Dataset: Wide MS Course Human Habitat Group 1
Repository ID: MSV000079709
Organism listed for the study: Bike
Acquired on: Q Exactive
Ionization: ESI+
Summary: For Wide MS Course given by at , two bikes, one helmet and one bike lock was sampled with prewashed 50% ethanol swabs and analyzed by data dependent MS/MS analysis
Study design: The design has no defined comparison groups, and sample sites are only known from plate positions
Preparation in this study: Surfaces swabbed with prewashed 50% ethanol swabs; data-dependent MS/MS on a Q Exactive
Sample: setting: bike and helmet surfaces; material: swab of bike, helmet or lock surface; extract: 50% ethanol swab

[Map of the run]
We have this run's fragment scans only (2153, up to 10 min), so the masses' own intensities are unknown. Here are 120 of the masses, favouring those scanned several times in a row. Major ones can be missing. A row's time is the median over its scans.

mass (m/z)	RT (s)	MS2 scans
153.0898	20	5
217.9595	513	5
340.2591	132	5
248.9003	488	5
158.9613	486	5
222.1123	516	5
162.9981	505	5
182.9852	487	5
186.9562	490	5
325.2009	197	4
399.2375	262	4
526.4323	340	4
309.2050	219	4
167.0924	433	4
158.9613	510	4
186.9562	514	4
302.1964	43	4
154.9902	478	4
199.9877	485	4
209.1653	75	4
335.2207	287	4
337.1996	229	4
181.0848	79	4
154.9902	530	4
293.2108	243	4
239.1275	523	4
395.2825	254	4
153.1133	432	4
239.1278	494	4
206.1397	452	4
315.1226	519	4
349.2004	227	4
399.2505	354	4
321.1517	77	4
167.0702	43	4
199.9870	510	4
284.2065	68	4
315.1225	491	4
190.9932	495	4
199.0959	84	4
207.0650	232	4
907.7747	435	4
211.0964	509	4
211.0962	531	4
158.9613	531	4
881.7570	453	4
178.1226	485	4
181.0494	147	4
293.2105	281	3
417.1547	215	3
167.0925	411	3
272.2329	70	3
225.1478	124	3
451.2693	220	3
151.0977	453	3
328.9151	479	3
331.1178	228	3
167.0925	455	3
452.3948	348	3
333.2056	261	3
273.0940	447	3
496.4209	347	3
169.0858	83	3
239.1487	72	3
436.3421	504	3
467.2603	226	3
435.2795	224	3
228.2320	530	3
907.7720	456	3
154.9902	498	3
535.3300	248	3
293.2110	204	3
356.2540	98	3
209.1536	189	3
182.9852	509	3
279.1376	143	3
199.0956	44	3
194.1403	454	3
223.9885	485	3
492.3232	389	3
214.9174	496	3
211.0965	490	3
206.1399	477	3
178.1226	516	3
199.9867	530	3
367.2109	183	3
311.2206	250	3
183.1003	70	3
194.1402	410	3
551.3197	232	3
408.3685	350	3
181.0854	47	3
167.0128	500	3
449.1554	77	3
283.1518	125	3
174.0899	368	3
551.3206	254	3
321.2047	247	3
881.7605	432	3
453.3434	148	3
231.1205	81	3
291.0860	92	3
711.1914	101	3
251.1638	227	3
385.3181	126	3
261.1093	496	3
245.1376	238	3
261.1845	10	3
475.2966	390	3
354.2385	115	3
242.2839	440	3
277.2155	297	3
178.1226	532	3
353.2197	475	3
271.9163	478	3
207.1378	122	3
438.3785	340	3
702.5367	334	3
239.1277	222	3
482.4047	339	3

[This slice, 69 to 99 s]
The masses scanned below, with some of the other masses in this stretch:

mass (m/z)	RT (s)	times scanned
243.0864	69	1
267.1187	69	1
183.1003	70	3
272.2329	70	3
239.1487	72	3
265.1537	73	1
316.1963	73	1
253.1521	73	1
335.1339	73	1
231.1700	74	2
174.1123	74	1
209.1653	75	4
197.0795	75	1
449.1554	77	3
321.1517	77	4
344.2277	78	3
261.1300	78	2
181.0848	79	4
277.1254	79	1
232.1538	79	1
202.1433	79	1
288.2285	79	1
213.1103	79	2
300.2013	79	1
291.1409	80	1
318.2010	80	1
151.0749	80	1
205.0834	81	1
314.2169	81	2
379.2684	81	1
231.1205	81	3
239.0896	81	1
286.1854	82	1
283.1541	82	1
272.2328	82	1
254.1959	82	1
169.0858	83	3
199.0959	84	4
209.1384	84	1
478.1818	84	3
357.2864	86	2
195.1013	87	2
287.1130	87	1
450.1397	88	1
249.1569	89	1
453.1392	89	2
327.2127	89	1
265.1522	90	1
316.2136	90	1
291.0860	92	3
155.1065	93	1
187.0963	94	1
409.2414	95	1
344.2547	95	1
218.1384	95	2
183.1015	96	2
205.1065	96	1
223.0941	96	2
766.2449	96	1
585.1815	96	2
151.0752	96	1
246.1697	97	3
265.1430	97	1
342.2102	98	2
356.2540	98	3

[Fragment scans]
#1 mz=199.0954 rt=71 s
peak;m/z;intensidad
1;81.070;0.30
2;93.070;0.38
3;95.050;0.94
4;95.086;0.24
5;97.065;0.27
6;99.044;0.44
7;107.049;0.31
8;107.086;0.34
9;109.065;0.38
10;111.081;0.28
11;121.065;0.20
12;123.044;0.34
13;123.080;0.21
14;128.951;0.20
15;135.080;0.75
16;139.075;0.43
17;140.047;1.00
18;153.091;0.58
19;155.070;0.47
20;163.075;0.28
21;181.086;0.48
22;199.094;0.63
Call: Precursor loses H2O to 181.086, 2 H2O to 163.075, CH2O2 to 153.091, C2H4O2 to 139.075. Fragments with one fitting formula: 155.070 C8H11O3+, 123.044 C7H7O2+, 121.065 C8H9O+, 111.081 C7H11O+, 109.065 C7H9O+, 107.086 C8H11+, 107.049 C7H7O+, 99.044 C5H7O2+, 97.065 C6H9O+, 95.086 C7H11+, 95.050 C6H7O+, 93.070 C7H9+, 81.070 C6H9+.

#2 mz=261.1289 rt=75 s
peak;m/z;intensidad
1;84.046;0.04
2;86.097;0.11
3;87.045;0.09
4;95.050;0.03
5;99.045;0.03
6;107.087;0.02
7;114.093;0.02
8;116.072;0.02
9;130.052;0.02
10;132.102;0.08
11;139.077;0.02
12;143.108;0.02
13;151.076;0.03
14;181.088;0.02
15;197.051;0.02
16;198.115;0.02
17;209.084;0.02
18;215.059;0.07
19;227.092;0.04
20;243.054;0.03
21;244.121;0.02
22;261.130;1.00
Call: Fragments with one fitting formula: 95.050 C6H7O+, 87.045 C4H7O2+, 86.097 C5H12N+. Often a marker: 86.097 (leucine or isoleucine immonium); isomers are possible.

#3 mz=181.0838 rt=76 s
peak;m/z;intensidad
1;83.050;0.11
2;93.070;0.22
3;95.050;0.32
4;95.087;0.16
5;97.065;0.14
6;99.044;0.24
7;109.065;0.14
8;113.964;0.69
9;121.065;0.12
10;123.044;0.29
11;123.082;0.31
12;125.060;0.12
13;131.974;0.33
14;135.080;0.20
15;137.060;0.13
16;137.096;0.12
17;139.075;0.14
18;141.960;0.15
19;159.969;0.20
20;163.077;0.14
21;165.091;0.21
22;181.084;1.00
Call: Tentative composition C8H14NaO3+. This spectrum alone may not be enough to confirm it.

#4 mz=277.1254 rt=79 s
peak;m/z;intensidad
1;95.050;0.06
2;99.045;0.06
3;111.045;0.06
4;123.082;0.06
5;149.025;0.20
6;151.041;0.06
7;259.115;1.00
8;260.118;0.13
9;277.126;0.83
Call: Tentative composition C10H22NaO7+. This ion alone may not settle the call.
Peak formulas, by exact mass:
277.126: precursor
259.115: C10H20NaO6+ (H2O lost)

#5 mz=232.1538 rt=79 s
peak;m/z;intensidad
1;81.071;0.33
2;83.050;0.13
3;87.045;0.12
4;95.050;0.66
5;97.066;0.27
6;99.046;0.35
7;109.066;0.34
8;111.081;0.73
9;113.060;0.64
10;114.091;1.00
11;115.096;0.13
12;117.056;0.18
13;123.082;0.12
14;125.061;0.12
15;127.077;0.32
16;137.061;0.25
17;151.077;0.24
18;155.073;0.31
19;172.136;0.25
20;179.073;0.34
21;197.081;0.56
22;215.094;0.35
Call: The ion is C11H22NO4+.

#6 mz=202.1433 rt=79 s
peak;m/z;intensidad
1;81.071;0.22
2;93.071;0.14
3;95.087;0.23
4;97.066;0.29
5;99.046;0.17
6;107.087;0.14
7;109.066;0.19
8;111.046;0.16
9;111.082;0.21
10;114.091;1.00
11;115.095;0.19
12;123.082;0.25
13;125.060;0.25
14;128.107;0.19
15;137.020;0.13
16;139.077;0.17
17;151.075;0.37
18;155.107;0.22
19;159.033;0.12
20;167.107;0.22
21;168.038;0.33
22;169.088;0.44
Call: The ion is C10H20NO3+. A better scan would help confirm this.

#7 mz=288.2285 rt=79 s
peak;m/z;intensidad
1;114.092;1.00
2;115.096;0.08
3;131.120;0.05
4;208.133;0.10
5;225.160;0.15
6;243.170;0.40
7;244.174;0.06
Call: Precursor loses C2H7N to 243.170. Fragments with one fitting formula: 114.092 C6H12NO+.

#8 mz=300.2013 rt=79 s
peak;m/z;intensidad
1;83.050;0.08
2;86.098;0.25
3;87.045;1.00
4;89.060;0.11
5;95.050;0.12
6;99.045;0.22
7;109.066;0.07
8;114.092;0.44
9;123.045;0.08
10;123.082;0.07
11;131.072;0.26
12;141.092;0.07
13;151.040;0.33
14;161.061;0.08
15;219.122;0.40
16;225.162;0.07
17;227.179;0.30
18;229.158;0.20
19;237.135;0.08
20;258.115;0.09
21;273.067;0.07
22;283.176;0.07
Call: Tentative composition C12H30NO7+. This ion alone may not settle the call.
Peak formulas, by exact mass:
283.176: C12H27O7+ (NH3 lost)
219.122: C10H19O5+
109.066: C7H9O+
95.050: C6H7O+
89.060: C4H9O2+
87.045: C4H7O2+

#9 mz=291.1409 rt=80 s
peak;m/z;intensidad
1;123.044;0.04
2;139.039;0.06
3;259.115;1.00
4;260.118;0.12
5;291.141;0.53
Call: Tentative composition C11H24NaO7+. This ion alone may not settle the call.
Peak formulas, by exact mass:
291.141: precursor
259.115: C10H20NaO6+ (CH4O lost)
139.039: C7H7O3+
123.044: C7H7O2+

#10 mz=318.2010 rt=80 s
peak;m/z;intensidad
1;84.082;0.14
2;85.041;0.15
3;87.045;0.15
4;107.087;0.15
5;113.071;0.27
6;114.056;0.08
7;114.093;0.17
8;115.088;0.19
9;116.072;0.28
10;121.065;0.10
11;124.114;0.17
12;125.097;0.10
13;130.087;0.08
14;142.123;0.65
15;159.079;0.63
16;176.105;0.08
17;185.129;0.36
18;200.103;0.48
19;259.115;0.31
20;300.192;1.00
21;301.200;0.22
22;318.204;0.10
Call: Formula candidates: C14H28N3O5+ 0.62. Top candidate: [M+H]+ of C14H27N3O5. Assuming C14H28N3O5+: fragment formulas: 300.192 C14H26N3O4+, 200.103 C8H14N3O3+, 185.129 C9H17N2O2+, 142.123 C8H16NO+, 121.065 C8H9O+, 114.056 C5H8NO2+, 113.071 C5H9N2O+. Precursor loses H2O to 300.192.

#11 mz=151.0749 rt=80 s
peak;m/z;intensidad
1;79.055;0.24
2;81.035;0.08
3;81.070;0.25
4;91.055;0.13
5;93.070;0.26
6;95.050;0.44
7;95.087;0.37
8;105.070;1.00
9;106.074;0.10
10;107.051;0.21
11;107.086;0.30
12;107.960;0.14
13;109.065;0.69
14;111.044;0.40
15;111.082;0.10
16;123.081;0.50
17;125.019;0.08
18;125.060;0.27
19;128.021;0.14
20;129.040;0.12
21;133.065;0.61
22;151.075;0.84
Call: The ion is C9H11O2+.
Peak formulas, by exact mass:
151.075: precursor
133.065: C9H9O+ (H2O lost)
125.060: C7H9O2+ (C2H2 lost)
111.044: C6H7O2+ (C3H4 lost)
109.065: C7H9O+ (C2H2O lost)
107.086: C8H11+ (CO2 lost)
105.070: C8H9+ (CH2O2 lost)
95.050: C6H7O+ (C3H4O lost)
93.070: C7H9+ (C2H2O2 lost)
91.055: C7H7+ (C2H4O2 lost)
81.070: C6H9+ (C3H2O2 lost)
79.055: C6H7+ (C3H4O2 lost)

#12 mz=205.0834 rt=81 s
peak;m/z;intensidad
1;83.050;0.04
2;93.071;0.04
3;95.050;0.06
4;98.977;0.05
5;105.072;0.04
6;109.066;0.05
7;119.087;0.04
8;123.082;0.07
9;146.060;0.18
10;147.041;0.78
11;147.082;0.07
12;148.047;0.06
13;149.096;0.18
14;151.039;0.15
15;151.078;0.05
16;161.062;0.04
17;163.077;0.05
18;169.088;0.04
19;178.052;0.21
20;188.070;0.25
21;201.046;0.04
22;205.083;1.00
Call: Ion C10H14NaO3+, likely [M+Na]+ of C10H14O3; structure open. A better scan would help confirm this.
Peak formulas, by exact mass:
205.083: precursor
147.041: C7H8NaO2+ (C3H6O lost)
95.050: C6H7O+

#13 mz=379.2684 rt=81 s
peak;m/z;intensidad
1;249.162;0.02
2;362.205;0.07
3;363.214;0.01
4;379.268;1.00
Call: The ion is C18H36N4NaO3+. This ion alone may not settle the call.

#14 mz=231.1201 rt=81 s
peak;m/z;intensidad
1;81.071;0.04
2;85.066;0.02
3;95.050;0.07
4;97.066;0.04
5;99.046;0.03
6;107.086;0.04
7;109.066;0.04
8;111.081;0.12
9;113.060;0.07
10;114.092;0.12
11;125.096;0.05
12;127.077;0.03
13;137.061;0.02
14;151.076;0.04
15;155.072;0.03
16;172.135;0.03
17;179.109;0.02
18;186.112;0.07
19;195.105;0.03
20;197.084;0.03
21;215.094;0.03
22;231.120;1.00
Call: The ion is C9H20NaO5+. This ion alone may not settle the call.

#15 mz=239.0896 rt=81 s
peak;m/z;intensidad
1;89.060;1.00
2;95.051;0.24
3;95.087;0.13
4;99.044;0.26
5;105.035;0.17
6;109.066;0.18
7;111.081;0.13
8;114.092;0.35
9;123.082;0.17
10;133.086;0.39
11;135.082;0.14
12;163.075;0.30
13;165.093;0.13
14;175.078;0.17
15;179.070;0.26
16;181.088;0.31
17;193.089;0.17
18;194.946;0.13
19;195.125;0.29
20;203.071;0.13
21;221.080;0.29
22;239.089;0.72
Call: Tentative composition C10H16NaO5+. This ion alone may not settle the call.

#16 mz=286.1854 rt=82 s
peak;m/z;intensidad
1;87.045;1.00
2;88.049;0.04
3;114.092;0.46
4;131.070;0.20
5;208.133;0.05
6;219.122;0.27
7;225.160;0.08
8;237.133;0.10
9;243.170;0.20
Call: Tentative composition C11H28NO7+.
Peak formulas, by exact mass:
237.133: C10H21O6+
219.122: C10H19O5+
131.070: C6H11O3+
87.045: C4H7O2+

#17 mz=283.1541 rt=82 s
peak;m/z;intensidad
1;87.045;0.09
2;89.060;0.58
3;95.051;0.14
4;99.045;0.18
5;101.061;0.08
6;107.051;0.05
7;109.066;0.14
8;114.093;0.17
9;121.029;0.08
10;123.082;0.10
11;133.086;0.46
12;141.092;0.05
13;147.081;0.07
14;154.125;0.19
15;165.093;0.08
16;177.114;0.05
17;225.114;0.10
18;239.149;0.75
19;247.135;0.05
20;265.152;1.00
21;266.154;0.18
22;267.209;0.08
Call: Fragments with one fitting formula: 133.086 C6H13O3+, 99.045 C5H7O2+, 89.060 C4H9O2+. Often a marker: 133.086 (polyethylene glycol unit), 89.060 (polyethylene glycol unit); isomers are possible.

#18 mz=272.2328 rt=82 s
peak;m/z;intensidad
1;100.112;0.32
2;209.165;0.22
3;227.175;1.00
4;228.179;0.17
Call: Formula candidates: C14H30N3O2+ 0.68. Top candidate: [M+H]+ of C14H29N3O2. Assuming C14H30N3O2+: assigned ions: 227.175 C12H23N2O2+, 209.165 C12H21N2O+, 100.112 C6H14N+. Precursor loses C2H7N to 227.175.

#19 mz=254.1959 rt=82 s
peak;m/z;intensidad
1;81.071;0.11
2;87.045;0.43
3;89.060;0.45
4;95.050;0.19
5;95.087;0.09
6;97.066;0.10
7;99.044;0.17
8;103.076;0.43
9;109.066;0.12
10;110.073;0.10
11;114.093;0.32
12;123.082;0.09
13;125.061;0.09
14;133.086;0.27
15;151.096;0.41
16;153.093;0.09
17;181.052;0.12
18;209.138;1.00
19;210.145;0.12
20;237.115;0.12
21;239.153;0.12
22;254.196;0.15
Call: Tentative composition C11H28NO5+.
Peak formulas, by exact mass:
254.196: precursor
209.138: C9H21O5+ (C2H7N lost)
151.096: C6H15O4+
133.086: C6H13O3+
103.076: C5H11O2+
99.044: C5H7O2+
95.050: C6H7O+
89.060: C4H9O2+
87.045: C4H7O2+

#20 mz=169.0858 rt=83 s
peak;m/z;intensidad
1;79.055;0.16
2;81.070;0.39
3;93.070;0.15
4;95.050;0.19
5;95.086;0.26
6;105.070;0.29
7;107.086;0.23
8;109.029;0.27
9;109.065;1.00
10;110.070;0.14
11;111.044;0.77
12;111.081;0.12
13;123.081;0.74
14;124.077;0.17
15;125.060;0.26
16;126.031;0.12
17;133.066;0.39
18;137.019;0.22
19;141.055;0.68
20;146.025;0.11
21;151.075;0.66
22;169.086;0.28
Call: The ion is C9H13O3+.
Peak formulas, by exact mass:
169.086: precursor
151.075: C9H11O2+ (H2O lost)
141.055: C7H9O3+ (C2H4 lost)
126.031: C6H6O3+•
125.060: C7H9O2+ (C2H4O lost)
111.081: C7H11O+ (C2H2O2 lost)
111.044: C6H7O2+ (C3H6O lost)
109.065: C7H9O+ (C2H4O2 lost)
109.029: C6H5O2+ (C3H8O lost)
107.086: C8H11+ (CH2O3 lost)
105.070: C8H9+ (CH2O2 + H2O lost)
95.086: C7H11+ (C2H2O3 lost)
95.050: C6H7O+ (C3H6O2 lost)
93.070: C7H9+ (C2H4O3 lost)
81.070: C6H9+ (C3H4O3 lost)
79.055: C6H7+ (C3H6O3 lost)

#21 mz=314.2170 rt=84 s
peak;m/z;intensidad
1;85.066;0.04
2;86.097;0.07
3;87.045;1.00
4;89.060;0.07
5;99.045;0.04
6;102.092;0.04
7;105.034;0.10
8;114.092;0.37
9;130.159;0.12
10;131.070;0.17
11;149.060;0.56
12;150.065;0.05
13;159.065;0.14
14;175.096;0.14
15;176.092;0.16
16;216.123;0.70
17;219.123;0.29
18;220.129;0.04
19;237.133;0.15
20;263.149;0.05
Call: Tentative composition C13H32NO7+. This spectrum alone may not be enough to confirm it.
Peak formulas, by exact mass:
237.133: C10H21O6+
219.123: C10H19O5+
216.123: C10H18NO4+
159.065: C7H11O4+
149.060: C9H9O2+
131.070: C6H11O3+
105.034: C7H5O+
89.060: C4H9O2+
87.045: C4H7O2+

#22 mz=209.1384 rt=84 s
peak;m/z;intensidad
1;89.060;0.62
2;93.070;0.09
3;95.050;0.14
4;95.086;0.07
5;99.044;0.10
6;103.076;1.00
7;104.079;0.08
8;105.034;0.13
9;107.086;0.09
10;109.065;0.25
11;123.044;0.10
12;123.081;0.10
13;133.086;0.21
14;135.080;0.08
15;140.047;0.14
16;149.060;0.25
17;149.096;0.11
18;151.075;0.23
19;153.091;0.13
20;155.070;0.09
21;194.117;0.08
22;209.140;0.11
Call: [M+H]+ of C9H20O5; best candidate, uncertain: COCCOCCOCCOCCO.
Peak formulas, by exact mass:
209.140: precursor
133.086: C6H13O3+ (C3H8O2 lost)
109.065: C7H9O+
107.086: C8H11+
103.076: C5H11O2+
99.044: C5H7O2+
95.086: C7H11+
95.050: C6H7O+
93.070: C7H9+
89.060: C4H9O2+
Structure candidates for C9H20O5 [M+H]+, most likely first:
COCCOCCOCCOCCO (0.54)
other (0.46)

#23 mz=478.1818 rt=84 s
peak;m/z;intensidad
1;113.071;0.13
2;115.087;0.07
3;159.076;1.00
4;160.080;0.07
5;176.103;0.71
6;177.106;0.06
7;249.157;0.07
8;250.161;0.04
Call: Fragments with one fitting formula: 159.076 C6H11N2O3+, 115.087 C5H11N2O+, 113.071 C5H9N2O+.

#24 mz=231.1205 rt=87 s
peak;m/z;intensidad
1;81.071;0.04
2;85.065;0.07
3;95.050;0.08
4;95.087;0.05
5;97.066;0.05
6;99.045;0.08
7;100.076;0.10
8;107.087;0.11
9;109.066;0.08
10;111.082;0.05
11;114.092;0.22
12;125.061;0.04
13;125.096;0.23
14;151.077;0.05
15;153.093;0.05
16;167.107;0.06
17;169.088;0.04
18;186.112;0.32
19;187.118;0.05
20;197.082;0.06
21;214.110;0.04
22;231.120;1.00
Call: Elutes with scan 22, and the two masses fit one molecule, C9H20O5, as [M+H]+ there and [M+Na]+ here. So this ion is probably C9H20NaO5+.

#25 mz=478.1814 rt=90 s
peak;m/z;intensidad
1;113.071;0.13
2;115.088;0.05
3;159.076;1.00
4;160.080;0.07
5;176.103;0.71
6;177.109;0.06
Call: Fragments with one fitting formula: 159.076 C6H11N2O3+, 113.071 C5H9N2O+.

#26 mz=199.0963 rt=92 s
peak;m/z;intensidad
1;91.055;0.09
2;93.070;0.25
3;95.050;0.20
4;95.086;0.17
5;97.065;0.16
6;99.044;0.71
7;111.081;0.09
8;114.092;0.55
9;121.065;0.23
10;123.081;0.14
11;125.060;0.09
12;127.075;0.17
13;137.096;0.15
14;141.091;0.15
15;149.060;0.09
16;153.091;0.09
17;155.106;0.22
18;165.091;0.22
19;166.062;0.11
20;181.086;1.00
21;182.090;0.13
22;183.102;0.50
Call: Ion C10H15O4+, likely [M+H]+ of C10H14O4; structure open.
Peak formulas, by exact mass:
181.086: C10H13O3+ (H2O lost)
166.062: C9H10O3+•
155.106: C9H15O2+ (CO2 lost)
153.091: C9H13O2+ (CH2O2 lost)
149.060: C9H9O2+
141.091: C8H13O2+ (C2H2O2 lost)
137.096: C9H13O+ (CH2O3 lost)
127.075: C7H11O2+ (C3H4O2 lost)
125.060: C7H9O2+ (C3H6O2 lost)
121.065: C8H9O+ (C2H6O3 lost)
111.081: C7H11O+ (C3H4O3 lost)
99.044: C5H7O2+
97.065: C6H9O+
95.086: C7H11+
95.050: C6H7O+
93.070: C7H9+
91.055: C7H7+

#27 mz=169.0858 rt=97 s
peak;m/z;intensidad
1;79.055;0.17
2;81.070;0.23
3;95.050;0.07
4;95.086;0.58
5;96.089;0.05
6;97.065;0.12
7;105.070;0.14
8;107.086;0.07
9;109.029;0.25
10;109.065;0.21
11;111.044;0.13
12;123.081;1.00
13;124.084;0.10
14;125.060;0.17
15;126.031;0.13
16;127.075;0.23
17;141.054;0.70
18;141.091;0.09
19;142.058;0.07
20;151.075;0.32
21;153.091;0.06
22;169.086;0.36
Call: The ion is C9H13O3+.
Peak formulas, by exact mass:
169.086: precursor
151.075: C9H11O2+ (H2O lost)
141.091: C8H13O2+ (CO lost)
141.054: C7H9O3+ (C2H4 lost)
127.075: C7H11O2+ (C2H2O lost)
126.031: C6H6O3+•
125.060: C7H9O2+ (C2H4O lost)
111.044: C6H7O2+ (C3H6O lost)
109.065: C7H9O+ (C2H4O2 lost)
109.029: C6H5O2+ (C3H8O lost)
107.086: C8H11+ (CH2O3 lost)
105.070: C8H9+ (CH2O2 + H2O lost)
97.065: C6H9O+ (C3H4O2 lost)
95.086: C7H11+ (C2H2O3 lost)
95.050: C6H7O+ (C3H6O2 lost)
81.070: C6H9+ (C3H4O3 lost)
79.055: C6H7+ (C3H6O3 lost)

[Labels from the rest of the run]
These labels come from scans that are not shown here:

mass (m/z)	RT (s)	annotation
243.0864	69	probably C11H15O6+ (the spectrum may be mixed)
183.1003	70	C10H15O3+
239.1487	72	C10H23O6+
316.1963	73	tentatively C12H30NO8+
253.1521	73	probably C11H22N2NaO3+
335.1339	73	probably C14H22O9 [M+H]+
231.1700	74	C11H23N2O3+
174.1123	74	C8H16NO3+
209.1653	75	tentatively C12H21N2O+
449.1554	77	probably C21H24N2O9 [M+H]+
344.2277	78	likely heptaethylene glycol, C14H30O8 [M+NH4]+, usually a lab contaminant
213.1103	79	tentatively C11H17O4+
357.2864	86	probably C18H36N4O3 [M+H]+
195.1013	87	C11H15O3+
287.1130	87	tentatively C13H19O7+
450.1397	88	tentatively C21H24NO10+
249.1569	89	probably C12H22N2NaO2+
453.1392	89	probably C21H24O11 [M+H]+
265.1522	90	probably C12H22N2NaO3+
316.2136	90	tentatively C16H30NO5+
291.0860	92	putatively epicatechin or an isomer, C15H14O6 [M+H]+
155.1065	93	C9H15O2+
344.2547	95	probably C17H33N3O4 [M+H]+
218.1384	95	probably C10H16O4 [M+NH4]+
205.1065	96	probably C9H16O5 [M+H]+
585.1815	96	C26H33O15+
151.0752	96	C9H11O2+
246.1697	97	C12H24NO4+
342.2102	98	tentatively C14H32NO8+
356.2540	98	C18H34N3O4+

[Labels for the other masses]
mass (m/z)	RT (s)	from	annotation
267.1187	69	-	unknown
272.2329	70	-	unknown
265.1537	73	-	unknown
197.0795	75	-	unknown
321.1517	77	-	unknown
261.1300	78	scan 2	unknown
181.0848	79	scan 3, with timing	tentatively C8H14NaO3+, though it may just be [M+H-H2O]+ of the molecule that gives 199.0959 (C10H14O4)
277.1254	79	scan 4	tentatively C10H22NaO7+
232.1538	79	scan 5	probably C11H22NO4+
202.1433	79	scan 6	probably C10H20NO3+
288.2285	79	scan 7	unknown
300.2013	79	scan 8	tentatively C12H30NO7+
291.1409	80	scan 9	tentatively C11H24NaO7+
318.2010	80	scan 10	unknown
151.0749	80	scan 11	C9H11O2+
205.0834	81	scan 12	probably C10H14O3 [M+Na]+
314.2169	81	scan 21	tentatively C13H32NO7+
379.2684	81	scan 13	probably C18H36N4NaO3+
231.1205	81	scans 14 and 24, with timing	probably [M+Na]+ of the molecule that gives 209.1384 (tentatively COCCOCCOCCOCCO), usually a lab contaminant
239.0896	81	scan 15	tentatively C10H16NaO5+
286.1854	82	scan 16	tentatively C11H28NO7+
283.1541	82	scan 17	unknown
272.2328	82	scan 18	unknown
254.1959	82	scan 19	tentatively C11H28NO5+
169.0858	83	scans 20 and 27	C9H13O3+
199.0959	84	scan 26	probably C10H14O4 [M+H]+
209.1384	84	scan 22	tentatively COCCOCCOCCOCCO, C9H20O5 [M+H]+, usually a lab contaminant
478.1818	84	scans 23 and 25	unknown
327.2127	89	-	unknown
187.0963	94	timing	probably [M+H-H2O]+ of the molecule that gives 205.1065 (C9H16O5)
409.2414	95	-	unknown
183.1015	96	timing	probably [M+H-H2O]+ of the molecule that gives 218.1384 (C10H16O4)
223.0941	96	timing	probably [M+Na]+ of the molecule that gives 218.1384 (C10H16O4)
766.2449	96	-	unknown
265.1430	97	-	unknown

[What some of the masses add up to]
- At 84 s, 2 masses probably come from one molecule, tentatively COCCOCCOCCOCCO (C9H20O5), usually a lab contaminant: 209.1384 [M+H]+ and 231.1205 [M+Na]+.
- At 95 s, 3 masses probably come from one molecule, C10H16O4: 218.1384 [M+NH4]+, 223.0941 [M+Na]+ and 183.1015 [M+H-H2O]+.
- At 96 s, 2 masses probably come from one molecule, C9H16O5: 205.1065 [M+H]+ and 187.0963 [M+H-H2O]+.